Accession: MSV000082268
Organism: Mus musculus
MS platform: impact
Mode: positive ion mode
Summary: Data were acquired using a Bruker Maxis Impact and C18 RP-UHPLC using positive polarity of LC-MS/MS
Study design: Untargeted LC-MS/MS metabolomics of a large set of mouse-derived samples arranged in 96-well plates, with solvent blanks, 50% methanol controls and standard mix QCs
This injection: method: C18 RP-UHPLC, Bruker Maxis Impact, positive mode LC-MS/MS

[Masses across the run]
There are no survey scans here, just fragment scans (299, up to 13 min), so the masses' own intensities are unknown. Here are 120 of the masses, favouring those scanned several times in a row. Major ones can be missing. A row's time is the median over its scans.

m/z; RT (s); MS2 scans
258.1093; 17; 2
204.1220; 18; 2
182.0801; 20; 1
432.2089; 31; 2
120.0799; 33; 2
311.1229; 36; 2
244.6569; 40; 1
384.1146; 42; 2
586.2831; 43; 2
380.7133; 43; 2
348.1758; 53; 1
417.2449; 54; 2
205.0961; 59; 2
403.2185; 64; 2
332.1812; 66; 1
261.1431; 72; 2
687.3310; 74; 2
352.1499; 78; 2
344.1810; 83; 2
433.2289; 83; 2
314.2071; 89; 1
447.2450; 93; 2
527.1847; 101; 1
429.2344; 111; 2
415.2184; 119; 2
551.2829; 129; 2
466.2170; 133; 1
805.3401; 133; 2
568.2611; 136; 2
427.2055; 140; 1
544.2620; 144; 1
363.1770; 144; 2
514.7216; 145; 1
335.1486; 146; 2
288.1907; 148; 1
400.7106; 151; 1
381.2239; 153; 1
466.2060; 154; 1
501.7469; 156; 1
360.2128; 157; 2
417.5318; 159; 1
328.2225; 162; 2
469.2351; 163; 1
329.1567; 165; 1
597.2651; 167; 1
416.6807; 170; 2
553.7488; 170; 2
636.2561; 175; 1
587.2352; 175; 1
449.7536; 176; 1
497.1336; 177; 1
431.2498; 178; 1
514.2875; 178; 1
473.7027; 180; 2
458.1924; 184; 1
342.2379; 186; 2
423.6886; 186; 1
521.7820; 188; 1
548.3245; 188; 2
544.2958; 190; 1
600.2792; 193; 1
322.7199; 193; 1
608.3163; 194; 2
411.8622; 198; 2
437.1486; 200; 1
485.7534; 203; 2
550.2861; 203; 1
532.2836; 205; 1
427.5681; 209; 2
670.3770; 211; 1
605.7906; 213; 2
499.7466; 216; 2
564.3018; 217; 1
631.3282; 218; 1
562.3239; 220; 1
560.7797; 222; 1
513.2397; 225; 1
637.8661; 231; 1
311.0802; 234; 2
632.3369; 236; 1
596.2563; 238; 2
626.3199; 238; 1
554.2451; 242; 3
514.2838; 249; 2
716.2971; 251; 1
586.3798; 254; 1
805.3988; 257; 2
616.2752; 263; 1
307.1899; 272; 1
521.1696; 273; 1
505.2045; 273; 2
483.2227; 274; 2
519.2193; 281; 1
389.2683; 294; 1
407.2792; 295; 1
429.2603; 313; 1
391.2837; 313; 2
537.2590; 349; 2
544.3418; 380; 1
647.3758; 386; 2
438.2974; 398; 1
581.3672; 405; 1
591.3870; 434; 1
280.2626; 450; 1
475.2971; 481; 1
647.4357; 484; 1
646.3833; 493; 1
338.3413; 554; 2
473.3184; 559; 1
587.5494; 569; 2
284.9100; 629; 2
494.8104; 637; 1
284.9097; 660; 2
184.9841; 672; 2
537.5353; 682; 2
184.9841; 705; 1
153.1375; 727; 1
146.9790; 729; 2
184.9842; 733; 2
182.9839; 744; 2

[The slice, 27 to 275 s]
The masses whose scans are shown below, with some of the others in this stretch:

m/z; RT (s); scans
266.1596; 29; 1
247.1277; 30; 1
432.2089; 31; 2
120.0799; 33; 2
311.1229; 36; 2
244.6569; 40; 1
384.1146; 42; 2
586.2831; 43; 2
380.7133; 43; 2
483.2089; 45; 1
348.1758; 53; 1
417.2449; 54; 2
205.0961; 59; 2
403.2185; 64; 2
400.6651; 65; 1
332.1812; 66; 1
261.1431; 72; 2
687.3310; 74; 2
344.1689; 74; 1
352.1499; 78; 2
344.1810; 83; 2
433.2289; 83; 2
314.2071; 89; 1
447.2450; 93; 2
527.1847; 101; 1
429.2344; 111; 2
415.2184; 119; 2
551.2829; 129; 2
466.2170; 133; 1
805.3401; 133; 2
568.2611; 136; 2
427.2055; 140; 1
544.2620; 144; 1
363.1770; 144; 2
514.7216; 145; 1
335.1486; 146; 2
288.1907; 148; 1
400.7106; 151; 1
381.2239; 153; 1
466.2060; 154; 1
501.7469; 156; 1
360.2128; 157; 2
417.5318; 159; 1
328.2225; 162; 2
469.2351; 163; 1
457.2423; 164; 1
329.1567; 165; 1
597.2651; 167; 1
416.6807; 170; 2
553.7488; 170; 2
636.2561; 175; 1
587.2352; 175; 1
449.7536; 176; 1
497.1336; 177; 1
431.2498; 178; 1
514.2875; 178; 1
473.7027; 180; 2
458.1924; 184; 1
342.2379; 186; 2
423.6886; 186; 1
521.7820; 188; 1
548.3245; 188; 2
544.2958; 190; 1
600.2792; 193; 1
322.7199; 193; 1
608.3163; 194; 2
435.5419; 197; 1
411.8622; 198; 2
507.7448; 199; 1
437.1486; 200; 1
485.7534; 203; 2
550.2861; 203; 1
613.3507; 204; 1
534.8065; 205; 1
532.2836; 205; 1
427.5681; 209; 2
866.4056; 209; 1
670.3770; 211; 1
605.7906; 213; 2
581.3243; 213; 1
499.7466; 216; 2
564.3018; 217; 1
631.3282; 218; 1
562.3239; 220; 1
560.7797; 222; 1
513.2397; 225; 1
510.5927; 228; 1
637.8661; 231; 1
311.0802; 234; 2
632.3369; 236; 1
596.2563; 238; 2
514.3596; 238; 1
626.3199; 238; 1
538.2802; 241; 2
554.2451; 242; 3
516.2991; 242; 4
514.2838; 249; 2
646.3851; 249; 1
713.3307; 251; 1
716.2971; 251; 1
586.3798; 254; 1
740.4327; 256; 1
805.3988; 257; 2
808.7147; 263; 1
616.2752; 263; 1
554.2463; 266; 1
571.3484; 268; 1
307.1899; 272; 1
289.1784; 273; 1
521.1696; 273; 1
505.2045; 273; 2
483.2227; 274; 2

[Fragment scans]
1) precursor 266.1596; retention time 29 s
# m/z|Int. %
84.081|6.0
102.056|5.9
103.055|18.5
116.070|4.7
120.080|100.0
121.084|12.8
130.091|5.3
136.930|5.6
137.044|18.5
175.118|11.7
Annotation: Fragments with one fitting formula: 84.081 C5H10N+. Ranked ion formulas (unconfirmed): C11H24NO6+ 0.40.

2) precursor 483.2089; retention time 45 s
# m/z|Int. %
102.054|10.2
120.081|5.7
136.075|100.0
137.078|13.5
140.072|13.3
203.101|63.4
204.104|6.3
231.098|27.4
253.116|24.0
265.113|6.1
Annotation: Fragments with one fitting formula: 102.054 C4H8NO2+.

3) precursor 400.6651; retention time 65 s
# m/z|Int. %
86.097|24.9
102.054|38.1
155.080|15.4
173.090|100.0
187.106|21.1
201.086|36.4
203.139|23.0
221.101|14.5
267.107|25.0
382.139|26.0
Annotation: Fragments with one fitting formula: 102.054 C4H8NO2+, 86.097 C5H12N+. Commonly read as 86.097 (leucine or isoleucine immonium), though other structures fit.

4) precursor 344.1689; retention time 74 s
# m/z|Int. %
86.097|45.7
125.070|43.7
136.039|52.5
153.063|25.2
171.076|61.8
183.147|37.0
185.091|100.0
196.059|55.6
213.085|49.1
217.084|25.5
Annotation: Not annotated.

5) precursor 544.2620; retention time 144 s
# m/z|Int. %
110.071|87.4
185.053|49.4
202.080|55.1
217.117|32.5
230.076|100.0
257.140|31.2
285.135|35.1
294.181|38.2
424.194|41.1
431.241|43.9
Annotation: No confident match or formula.

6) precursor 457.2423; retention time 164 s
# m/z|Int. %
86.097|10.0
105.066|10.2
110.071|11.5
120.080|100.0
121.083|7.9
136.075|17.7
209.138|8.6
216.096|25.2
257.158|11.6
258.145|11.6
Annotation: Fragments with one fitting formula: 136.075 C8H10NO+. Commonly read as 136.075 (tyrosine immonium), though other structures fit.

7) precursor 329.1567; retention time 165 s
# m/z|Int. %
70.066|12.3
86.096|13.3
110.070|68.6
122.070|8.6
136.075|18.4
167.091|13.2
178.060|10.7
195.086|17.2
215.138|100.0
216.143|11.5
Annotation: Tentative composition C12H21N6O5+. The call may need more than this one scan. Confidence 0.62.
Peaks:
- 215.138: C10H19N2O3+
- 195.086: C8H11N4O2+
- 178.060: C8H8N3O2+
- 136.075: C8H10NO+
- 122.070: C6H8N3+
- 110.070: C5H8N3+
- 86.096: C5H12N+

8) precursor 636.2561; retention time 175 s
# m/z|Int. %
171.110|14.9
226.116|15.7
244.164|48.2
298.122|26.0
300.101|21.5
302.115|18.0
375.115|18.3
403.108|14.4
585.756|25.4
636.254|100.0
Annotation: No annotation.

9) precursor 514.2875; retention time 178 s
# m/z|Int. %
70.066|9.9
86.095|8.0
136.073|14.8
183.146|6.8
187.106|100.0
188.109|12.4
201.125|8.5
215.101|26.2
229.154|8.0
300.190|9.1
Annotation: Tentative composition C23H40N5O8+. A better scan would help confirm this. Confidence 0.68.
Peaks:
- 300.190: C14H26N3O4+
- 229.154: C11H21N2O3+
- 215.101: C9H15N2O4+
- 187.106: C8H15N2O3+
- 136.073: C6H8N4+•
- 86.095: C5H12N+

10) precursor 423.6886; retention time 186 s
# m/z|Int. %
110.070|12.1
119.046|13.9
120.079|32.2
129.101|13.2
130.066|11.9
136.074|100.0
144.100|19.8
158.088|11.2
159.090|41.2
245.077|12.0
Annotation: Fragments with one fitting formula: 159.090 C10H11N2+, 110.070 C5H8N3+. Commonly read as 159.090 (tryptophan immonium), though other structures fit.

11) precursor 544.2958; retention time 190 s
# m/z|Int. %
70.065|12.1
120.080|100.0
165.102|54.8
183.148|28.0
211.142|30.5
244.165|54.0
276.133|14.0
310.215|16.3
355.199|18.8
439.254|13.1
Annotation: Fragments with one fitting formula: 70.065 C4H8N+.

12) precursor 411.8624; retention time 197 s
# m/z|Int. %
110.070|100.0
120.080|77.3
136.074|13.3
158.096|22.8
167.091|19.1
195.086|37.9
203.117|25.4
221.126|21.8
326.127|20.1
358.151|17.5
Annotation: Fragments with one fitting formula: 158.096 C11H12N+, 110.070 C5H8N3+. Commonly read as 110.070 (histidine immonium), though other structures fit.

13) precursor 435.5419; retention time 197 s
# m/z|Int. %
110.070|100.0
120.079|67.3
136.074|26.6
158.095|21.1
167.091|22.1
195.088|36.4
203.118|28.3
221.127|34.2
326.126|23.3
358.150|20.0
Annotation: Fragments with one fitting formula: 110.070 C5H8N3+. Commonly read as 110.070 (histidine immonium), though other structures fit.

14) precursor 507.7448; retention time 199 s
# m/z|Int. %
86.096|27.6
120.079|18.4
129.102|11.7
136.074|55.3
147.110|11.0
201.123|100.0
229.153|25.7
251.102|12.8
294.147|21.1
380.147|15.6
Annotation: Fragments with one fitting formula: 129.102 C6H13N2O+, 86.096 C5H12N+. Commonly read as 86.096 (leucine or isoleucine immonium), though other structures fit.

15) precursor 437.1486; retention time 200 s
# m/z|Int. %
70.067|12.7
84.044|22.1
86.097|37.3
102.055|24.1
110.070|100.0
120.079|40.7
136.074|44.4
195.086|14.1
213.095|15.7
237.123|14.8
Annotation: Fragments with one fitting formula: 110.070 C5H8N3+, 102.055 C4H8NO2+, 84.044 C4H6NO+. Commonly read as 110.070 (histidine immonium), 84.044 (glutamate or glutamine fragment), though other structures fit. Ranked ion formulas (unconfirmed): C19H25N4O6S+ 0.09.

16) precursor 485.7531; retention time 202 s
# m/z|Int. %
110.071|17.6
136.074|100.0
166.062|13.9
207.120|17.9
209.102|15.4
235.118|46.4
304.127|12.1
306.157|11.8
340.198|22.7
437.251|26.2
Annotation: No annotation.

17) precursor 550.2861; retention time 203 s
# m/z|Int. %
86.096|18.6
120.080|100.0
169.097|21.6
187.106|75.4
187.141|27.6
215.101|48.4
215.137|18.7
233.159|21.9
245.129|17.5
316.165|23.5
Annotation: Tentative composition C26H40N5O8+. Confidence 0.54.
Peaks:
- 233.159: C9H21N4O3+
- 215.137: C10H19N2O3+
- 215.101: C9H15N2O4+
- 187.106: C8H15N2O3+
- 169.097: C8H13N2O2+
- 86.096: C5H12N+

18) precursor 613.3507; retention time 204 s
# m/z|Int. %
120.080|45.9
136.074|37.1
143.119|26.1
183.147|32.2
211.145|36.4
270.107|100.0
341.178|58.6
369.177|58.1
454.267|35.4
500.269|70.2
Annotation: No confident match or formula.

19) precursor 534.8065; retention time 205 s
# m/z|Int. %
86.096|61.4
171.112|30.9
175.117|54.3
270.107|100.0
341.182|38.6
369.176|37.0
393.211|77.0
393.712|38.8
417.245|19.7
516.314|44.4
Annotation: Fragments with one fitting formula: 86.096 C5H12N+. Commonly read as 86.096 (leucine or isoleucine immonium), though other structures fit.

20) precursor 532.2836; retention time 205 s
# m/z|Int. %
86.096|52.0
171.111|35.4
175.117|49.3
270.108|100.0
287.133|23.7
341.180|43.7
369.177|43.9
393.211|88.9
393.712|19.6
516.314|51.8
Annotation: Fragments with one fitting formula: 86.096 C5H12N+. Commonly read as 86.096 (leucine or isoleucine immonium), though other structures fit.

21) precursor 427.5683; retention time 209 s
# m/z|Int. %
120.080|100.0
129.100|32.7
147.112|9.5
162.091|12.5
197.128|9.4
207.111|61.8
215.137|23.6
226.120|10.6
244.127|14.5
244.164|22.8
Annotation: Fragments with one fitting formula: 147.112 C6H15N2O2+.

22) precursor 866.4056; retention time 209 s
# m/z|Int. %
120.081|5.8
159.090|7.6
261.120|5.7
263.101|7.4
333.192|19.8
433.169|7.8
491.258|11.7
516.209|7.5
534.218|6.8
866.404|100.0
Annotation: Tentative composition C41H56N9O12+. Confidence 0.64.

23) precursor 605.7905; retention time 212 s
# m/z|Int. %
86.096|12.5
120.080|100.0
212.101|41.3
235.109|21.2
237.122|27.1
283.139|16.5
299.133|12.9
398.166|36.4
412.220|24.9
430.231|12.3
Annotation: Fragments with one fitting formula: 86.096 C5H12N+.

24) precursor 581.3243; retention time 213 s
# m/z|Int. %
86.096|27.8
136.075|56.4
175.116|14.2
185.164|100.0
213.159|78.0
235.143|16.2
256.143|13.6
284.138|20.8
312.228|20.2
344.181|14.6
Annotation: Fragments with one fitting formula: 86.096 C5H12N+. Commonly read as 86.096 (leucine or isoleucine immonium), though other structures fit.

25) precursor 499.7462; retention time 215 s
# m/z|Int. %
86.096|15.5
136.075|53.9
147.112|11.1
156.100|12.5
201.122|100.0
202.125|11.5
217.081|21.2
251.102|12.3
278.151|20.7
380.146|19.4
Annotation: Fragments with one fitting formula: 147.112 C6H15N2O2+, 86.096 C5H12N+. Commonly read as 86.096 (leucine or isoleucine immonium), though other structures fit.

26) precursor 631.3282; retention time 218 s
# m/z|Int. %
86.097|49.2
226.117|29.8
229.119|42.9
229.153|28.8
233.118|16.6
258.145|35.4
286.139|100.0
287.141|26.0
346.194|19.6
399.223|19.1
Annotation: Tentative composition C27H47N6O11+. Confidence 0.53.
Peaks:
- 346.194: C15H28N3O6+
- 286.139: C12H20N3O5+
- 233.118: C17H15N+•
- 229.153: C11H21N2O3+
- 229.119: C11H13N6+
- 226.117: C10H16N3O3+
Ranked candidates for C27H46N6O11 [M+H]+:
- CC(C)CC(NC(=O)C(NC(=O)C(CC(=O)O)NC(=O)C(CC(C)C)NC(=O)CNC(=O)C(N)CC(=O)O)C(C)C)C(=O)O (in silico), p=0.12
- something else, p=0.88

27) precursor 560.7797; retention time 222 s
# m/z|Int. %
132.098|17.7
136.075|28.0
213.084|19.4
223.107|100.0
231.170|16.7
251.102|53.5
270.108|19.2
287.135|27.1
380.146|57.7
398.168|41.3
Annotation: No annotation.

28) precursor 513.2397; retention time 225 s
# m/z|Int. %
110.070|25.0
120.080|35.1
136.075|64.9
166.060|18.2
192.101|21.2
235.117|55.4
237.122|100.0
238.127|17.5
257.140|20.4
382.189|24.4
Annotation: Fragments with one fitting formula: 136.075 C8H10NO+, 110.070 C5H8N3+. Commonly read as 136.075 (tyrosine immonium), 110.070 (histidine immonium), though other structures fit.

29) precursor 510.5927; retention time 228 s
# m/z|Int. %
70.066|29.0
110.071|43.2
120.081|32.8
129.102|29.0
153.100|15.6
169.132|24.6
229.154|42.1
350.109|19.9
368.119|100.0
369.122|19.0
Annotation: Fragments with one fitting formula: 129.102 C6H13N2O+, 70.066 C4H8N+. Commonly read as 70.066 (proline immonium), though other structures fit.

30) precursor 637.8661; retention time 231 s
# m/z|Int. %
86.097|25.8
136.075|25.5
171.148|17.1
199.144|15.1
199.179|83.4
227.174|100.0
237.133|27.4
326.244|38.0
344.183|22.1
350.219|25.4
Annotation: Fragments with one fitting formula: 136.075 C8H10NO+, 86.097 C5H12N+. Commonly read as 136.075 (tyrosine immonium), 86.097 (leucine or isoleucine immonium), though other structures fit.

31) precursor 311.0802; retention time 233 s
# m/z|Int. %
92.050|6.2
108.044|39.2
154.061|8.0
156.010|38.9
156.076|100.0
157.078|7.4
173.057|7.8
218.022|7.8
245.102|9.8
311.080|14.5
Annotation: [M+H]+ of C12H14N4O4S, probably Sulfadimethoxine, COc1cc(NS(=O)(=O)c2ccc(N)cc2)nc(OC)n1. Confidence 0.79. Class: Benzene and substituted derivatives.
Peaks:
- 311.080: C12H15N4O4S+ precursor
- 245.102: C12H13N4O2+ (H2O2S lost)
- 218.022: C6H8N3O4S+ from *S(=O)(=O)Nc1cc(OC)nc(OC)n1
- 156.076: C6H10N3O2+ from *Nc1cc(OC)nc(OC)n1
- 156.010: C6H6NO2S+ from *S(=O)(=O)c1ccc(N)cc1
- 154.061: C6H8N3O2+ from *Nc1cc(OC)nc(OC)n1
- 108.044: C6H6NO+
- 92.050: C6H6N+ from *c1ccc(N)cc1
Ranked candidates for C12H14N4O4S [M+H]+:
- Sulfadimethoxine, COc1cc(NS(=O)(=O)c2ccc(N)cc2)nc(OC)n1, p=0.79
- sulphamoprine, COc1cc(OC)nc(NS(=O)(=O)c2ccc(N)cc2)n1, p=0.09
- Sulfadoxine, COc1ncnc(NS(=O)(=O)c2ccc(N)cc2)c1OC, p=0.05
- something else, p=0.07

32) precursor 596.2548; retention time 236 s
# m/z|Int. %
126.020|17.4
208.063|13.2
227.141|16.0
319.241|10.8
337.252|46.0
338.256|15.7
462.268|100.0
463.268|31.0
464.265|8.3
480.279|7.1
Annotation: [M+H]+ of C26H45NO10S2; a weak lead is 3-Sulfocholyltaurine, CC(CCC(=O)NCCS(=O)(=O)O)C1CCC2C3C(O)CC4CC(OS(=O)(=O)O)CCC4(C)C3CC(O)C12C or something close to it. Confidence 0.53. Class: Steroids and steroid derivatives.
Peaks:
- 464.265: C22H42NO7S+
- 463.268: C23H43O7S+
- 319.241: C24H31+
- 227.141: C16H19O+
- 208.063: C7H14NO4S+
Ranked candidates for C26H45NO10S2 [M+H]+:
- 3-Sulfocholyltaurine, CC(CCC(=O)NCCS(=O)(=O)O)C1CCC2C3C(O)CC4CC(OS(=O)(=O)O)CCC4(C)C3CC(O)C12C, p=0.40
- CC(CCC(=O)NCCS(=O)(=O)O)C1CCC2C3C(OS(=O)(=O)O)CC4CC(O)CCC4(C)C3CC(O)C12C, p=0.13
- CC(CCC(=O)NCCS(=O)(=O)O)C1CCC2C3C(OS(=O)(=O)O)C(O)C4CC(O)CCC4(C)C3CCC12C, p=0.06
- something else, p=0.41

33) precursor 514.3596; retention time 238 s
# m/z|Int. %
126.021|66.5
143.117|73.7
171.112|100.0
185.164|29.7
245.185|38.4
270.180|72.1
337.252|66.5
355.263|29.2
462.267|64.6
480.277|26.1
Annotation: Ion C25H48N5O6+, likely [M+H]+ of C25H47N5O6; structure open. A better scan would help confirm this. Confidence 0.91.
Peaks:
- 270.180: C13H24N3O3+
- 245.185: C12H25N2O3+
- 185.164: C10H21N2O+
- 171.112: C8H15N2O2+
- 143.117: C7H15N2O+

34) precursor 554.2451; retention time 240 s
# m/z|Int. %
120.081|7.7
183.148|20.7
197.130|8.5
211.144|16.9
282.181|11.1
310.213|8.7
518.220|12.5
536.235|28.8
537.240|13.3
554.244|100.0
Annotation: Mass differences fit 2 H2O to 518.220. Ranked ion formulas (unconfirmed): C27H37N3NaO8+ 0.13.

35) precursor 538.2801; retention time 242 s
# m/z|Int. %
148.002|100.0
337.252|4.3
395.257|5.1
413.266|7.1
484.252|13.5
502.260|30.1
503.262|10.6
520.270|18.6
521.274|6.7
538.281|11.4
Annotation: Ion C26H45NNaO7S+, likely [M+Na]+ of C26H45NO7S; structure open. Confidence 0.96. Class: Steroids and steroid derivatives.
Peaks:
- 538.281: C26H45NNaO7S+ precursor
- 520.270: C26H43NNaO6S+ (H2O lost)
- 413.266: C21H42NaO4S+

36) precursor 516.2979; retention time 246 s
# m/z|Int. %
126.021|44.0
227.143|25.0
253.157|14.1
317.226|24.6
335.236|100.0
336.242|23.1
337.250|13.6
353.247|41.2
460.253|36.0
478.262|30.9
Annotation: Elutes with scan 35, and together they fit one molecule, C26H45NO7S, as [M+Na]+ there and [M+H]+ here. Likely Taurocholic acid, CC(CCC(=O)NCCS(=O)(=O)O)C1CCC2C3C(O)CC4CC(O)CCC4(C)C3CC(O)C12C or a close isomer (C26H45NO7S, [M+H]+). Confidence 0.83. Class: Steroids and steroid derivatives.
Peaks:
- 337.250: C24H33O+
- 317.226: C21H33S+
- 253.157: C18H21O+
- 227.143: C16H19O+
- 126.021: C2H8NO3S+
Ranked candidates for C26H45NO7S [M+H]+:
- Taurocholic acid, CC(CCC(=O)NCCS(=O)(=O)O)C1CCC2C3C(O)CC4CC(O)CCC4(C)C3CC(O)C12C, p=0.06
- CC(CCC(=O)NCCS(=O)(=O)O)C1CCC2C3(O)CCC4CC(O)CCC4(C)C3CC(O)C12C, p=0.06
- CC(CCC(=O)O)C1CCC2C3C(O)CC4CC(O)CC(S(=O)(=O)CCN)C4(C)C3CC(O)C12C, p=0.06
- something else, p=0.82

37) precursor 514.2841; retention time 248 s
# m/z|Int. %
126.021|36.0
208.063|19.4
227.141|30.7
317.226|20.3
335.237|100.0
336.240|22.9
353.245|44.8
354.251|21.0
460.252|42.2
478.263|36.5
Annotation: Tentatively 7-oxo-taurodeoxycholate, CC(CCC(=O)NCCS(=O)(=O)O)C1CCC2C3C(=O)CC4CC(O)CCC4(C)C3CC(O)C12C (C26H43NO7S, [M+H]+). Confidence 0.70. Class: Steroids and steroid derivatives.
Peaks:
- 353.245: C24H33O2+
- 227.141: C16H19O+
- 208.063: C7H14NO4S+
- 126.021: C2H8NO3S+
Ranked candidates for C26H43NO7S [M+H]+:
- 7-oxo-taurodeoxycholate, CC(CCC(=O)NCCS(=O)(=O)O)C1CCC2C3C(=O)CC4CC(O)CCC4(C)C3CC(O)C12C, p=0.70
- something else, p=0.30

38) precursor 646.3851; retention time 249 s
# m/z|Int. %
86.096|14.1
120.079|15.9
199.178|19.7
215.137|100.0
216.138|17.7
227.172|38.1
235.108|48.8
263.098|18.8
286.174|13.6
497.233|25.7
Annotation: Fragments with one fitting formula: 86.096 C5H12N+.

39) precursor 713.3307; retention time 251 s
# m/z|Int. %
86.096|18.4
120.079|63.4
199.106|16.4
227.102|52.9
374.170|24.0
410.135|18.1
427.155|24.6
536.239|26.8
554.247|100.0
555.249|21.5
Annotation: Fragments with one fitting formula: 86.096 C5H12N+. Commonly read as 86.096 (leucine or isoleucine immonium), though other structures fit.

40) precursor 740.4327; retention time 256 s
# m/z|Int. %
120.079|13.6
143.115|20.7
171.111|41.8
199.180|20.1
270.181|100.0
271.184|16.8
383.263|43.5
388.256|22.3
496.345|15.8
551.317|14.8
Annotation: Not annotated.

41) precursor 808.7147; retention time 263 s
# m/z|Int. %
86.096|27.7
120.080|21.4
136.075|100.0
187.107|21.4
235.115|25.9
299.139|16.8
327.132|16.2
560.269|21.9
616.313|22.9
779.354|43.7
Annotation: Fragments with one fitting formula: 86.096 C5H12N+. Commonly read as 86.096 (leucine or isoleucine immonium), though other structures fit.

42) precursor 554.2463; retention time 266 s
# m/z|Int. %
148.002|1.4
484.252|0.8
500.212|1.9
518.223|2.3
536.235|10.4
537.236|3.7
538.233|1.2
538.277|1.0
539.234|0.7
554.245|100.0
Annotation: Mass differences fit H2O to 536.235, 2 H2O to 518.223, 3 H2O to 500.212.

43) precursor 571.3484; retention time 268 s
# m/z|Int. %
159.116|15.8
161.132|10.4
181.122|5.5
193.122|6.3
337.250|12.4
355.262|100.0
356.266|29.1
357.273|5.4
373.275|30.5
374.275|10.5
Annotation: Ion C30H51O10+, likely [M+H]+ of C30H50O10; structure open. Some main peaks are unassigned, so the spectrum may be mixed.

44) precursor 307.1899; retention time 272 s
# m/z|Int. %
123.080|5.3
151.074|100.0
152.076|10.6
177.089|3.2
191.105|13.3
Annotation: [M+H]+ of C18H26O4; a weak lead is 5'-Carboxy-gamma-chromanol, Cc1c(O)cc2c(c1C)OC(C)(CCCC(C)C(=O)O)CC2 or something close to it. Confidence 0.51.
Peaks:
- 191.105: C12H15O2+
- 151.074: C9H11O2+
- 123.080: C8H11O+
Ranked candidates for C18H26O4 [M+H]+:
- 5'-Carboxy-gamma-chromanol, Cc1c(O)cc2c(c1C)OC(C)(CCCC(C)C(=O)O)CC2, p=0.45
- Cc1cc(O)c(C)c2c1OC(C)(CCCC(C)C(=O)O)CC2 (in silico), p=0.03
- something else, p=0.52

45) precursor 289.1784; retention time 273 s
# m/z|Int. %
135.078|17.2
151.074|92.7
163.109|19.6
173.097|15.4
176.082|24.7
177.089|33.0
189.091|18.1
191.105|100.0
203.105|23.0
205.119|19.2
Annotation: Ion C18H25O3+, likely [M+H]+ of C18H24O3; structure open. Confidence 0.87.
Peaks:
- 203.105: C13H15O2+ (C5H10O lost)
- 191.105: C12H15O2+ (C6H10O lost)
- 177.089: C11H13O2+
- 176.082: C11H12O2+•
- 151.074: C9H11O2+

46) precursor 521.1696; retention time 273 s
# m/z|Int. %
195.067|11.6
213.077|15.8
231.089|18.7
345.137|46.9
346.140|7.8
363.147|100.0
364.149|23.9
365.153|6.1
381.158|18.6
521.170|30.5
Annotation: Mass differences fit C6H8O6 to 345.137. Ranked ion formulas (unconfirmed): C23H29N4O8S+ 0.11.

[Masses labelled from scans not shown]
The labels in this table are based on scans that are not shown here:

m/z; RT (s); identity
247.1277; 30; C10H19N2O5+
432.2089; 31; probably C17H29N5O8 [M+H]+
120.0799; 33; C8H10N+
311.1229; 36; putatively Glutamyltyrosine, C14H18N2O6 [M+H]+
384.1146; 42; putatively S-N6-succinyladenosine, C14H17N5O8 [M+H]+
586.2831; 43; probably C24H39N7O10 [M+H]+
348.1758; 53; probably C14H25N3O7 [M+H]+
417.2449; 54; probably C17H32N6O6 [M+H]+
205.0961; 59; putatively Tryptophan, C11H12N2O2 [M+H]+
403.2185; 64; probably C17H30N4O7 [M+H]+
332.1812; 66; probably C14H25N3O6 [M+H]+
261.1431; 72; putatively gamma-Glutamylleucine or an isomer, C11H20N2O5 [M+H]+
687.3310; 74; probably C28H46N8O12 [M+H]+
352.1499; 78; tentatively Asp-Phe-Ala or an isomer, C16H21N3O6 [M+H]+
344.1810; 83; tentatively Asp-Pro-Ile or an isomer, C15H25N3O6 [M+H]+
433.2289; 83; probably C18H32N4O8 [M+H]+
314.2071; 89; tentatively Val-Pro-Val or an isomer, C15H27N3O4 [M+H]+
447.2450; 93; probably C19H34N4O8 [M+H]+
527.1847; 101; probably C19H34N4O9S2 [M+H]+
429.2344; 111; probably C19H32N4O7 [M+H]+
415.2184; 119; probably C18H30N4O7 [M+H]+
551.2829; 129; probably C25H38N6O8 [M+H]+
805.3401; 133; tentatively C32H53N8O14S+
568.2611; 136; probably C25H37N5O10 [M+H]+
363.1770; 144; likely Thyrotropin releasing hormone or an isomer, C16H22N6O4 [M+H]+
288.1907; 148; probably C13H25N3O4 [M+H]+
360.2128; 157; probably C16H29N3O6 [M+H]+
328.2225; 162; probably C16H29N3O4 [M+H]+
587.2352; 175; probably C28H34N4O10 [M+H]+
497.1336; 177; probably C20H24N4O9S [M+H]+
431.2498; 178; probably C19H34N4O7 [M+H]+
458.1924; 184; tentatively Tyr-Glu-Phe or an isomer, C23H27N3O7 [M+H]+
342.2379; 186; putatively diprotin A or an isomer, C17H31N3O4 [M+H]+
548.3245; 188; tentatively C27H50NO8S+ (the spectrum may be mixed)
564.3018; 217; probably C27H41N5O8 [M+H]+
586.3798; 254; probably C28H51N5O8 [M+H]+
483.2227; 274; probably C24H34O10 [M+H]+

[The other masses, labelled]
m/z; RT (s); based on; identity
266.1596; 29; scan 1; not assigned
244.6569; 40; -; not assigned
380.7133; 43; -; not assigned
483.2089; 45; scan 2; not assigned
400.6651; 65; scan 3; not assigned
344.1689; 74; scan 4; not assigned
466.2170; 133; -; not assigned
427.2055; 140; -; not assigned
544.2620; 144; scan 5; not assigned
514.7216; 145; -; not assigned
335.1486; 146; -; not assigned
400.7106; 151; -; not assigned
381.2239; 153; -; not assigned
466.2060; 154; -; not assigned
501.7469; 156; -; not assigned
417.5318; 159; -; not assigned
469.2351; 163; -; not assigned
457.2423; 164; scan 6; not assigned
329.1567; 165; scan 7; tentatively C12H21N6O5+
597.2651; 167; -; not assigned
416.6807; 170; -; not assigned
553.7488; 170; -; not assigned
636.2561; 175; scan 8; not assigned
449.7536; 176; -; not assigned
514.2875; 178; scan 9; tentatively C23H40N5O8+
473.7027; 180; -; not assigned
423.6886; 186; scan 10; not assigned
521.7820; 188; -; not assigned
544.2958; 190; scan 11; not assigned
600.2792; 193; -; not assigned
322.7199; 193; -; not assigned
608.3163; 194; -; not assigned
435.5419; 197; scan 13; not assigned
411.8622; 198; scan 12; not assigned
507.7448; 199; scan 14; not assigned
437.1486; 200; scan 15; not assigned
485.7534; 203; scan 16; not assigned
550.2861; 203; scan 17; tentatively C26H40N5O8+
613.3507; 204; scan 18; not assigned
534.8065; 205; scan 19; not assigned
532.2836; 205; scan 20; not assigned
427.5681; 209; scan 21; not assigned
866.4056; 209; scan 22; tentatively C41H56N9O12+
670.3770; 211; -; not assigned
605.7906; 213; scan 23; not assigned
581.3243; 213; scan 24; not assigned
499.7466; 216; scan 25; not assigned
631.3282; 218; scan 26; tentatively C27H47N6O11+
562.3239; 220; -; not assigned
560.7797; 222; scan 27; not assigned
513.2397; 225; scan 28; not assigned
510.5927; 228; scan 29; not assigned
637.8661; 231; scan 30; not assigned
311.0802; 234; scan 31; likely Sulfadimethoxine, C12H14N4O4S [M+H]+, often an added standard
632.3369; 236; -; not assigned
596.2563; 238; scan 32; tentatively 3-Sulfocholyltaurine or an isomer, C26H45NO10S2 [M+H]+
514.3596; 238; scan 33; probably C25H47N5O6 [M+H]+
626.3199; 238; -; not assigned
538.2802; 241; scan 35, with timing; probably [M+Na]+ of the molecule that gives 516.2991 (likely Taurocholic acid or an isomer)
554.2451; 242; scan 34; not assigned
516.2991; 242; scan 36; likely Taurocholic acid or an isomer, C26H45NO7S [M+H]+
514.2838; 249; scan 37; tentatively 7-oxo-taurodeoxycholate, C26H43NO7S [M+H]+
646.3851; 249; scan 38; not assigned
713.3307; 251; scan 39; not assigned
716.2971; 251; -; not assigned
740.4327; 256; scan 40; not assigned
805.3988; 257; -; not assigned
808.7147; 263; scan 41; not assigned
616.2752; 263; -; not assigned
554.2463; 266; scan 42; not assigned
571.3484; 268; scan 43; probably C30H50O10 [M+H]+ (the spectrum may be mixed)
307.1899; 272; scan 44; tentatively 5'-Carboxy-gamma-chromanol or an isomer, C18H26O4 [M+H]+
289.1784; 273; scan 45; probably C18H24O3 [M+H]+
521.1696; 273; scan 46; not assigned
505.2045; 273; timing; probably [M+Na]+ of the molecule that gives 483.2227 (C24H34O10)

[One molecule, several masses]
- At 242 s, 2 masses probably come from one molecule, likely Taurocholic acid or an isomer (C26H45NO7S): 516.2991 [M+H]+ and 538.2802 [M+Na]+.
- At 274 s, 2 masses probably come from one molecule, C24H34O10: 483.2227 [M+H]+ and 505.2045 [M+Na]+.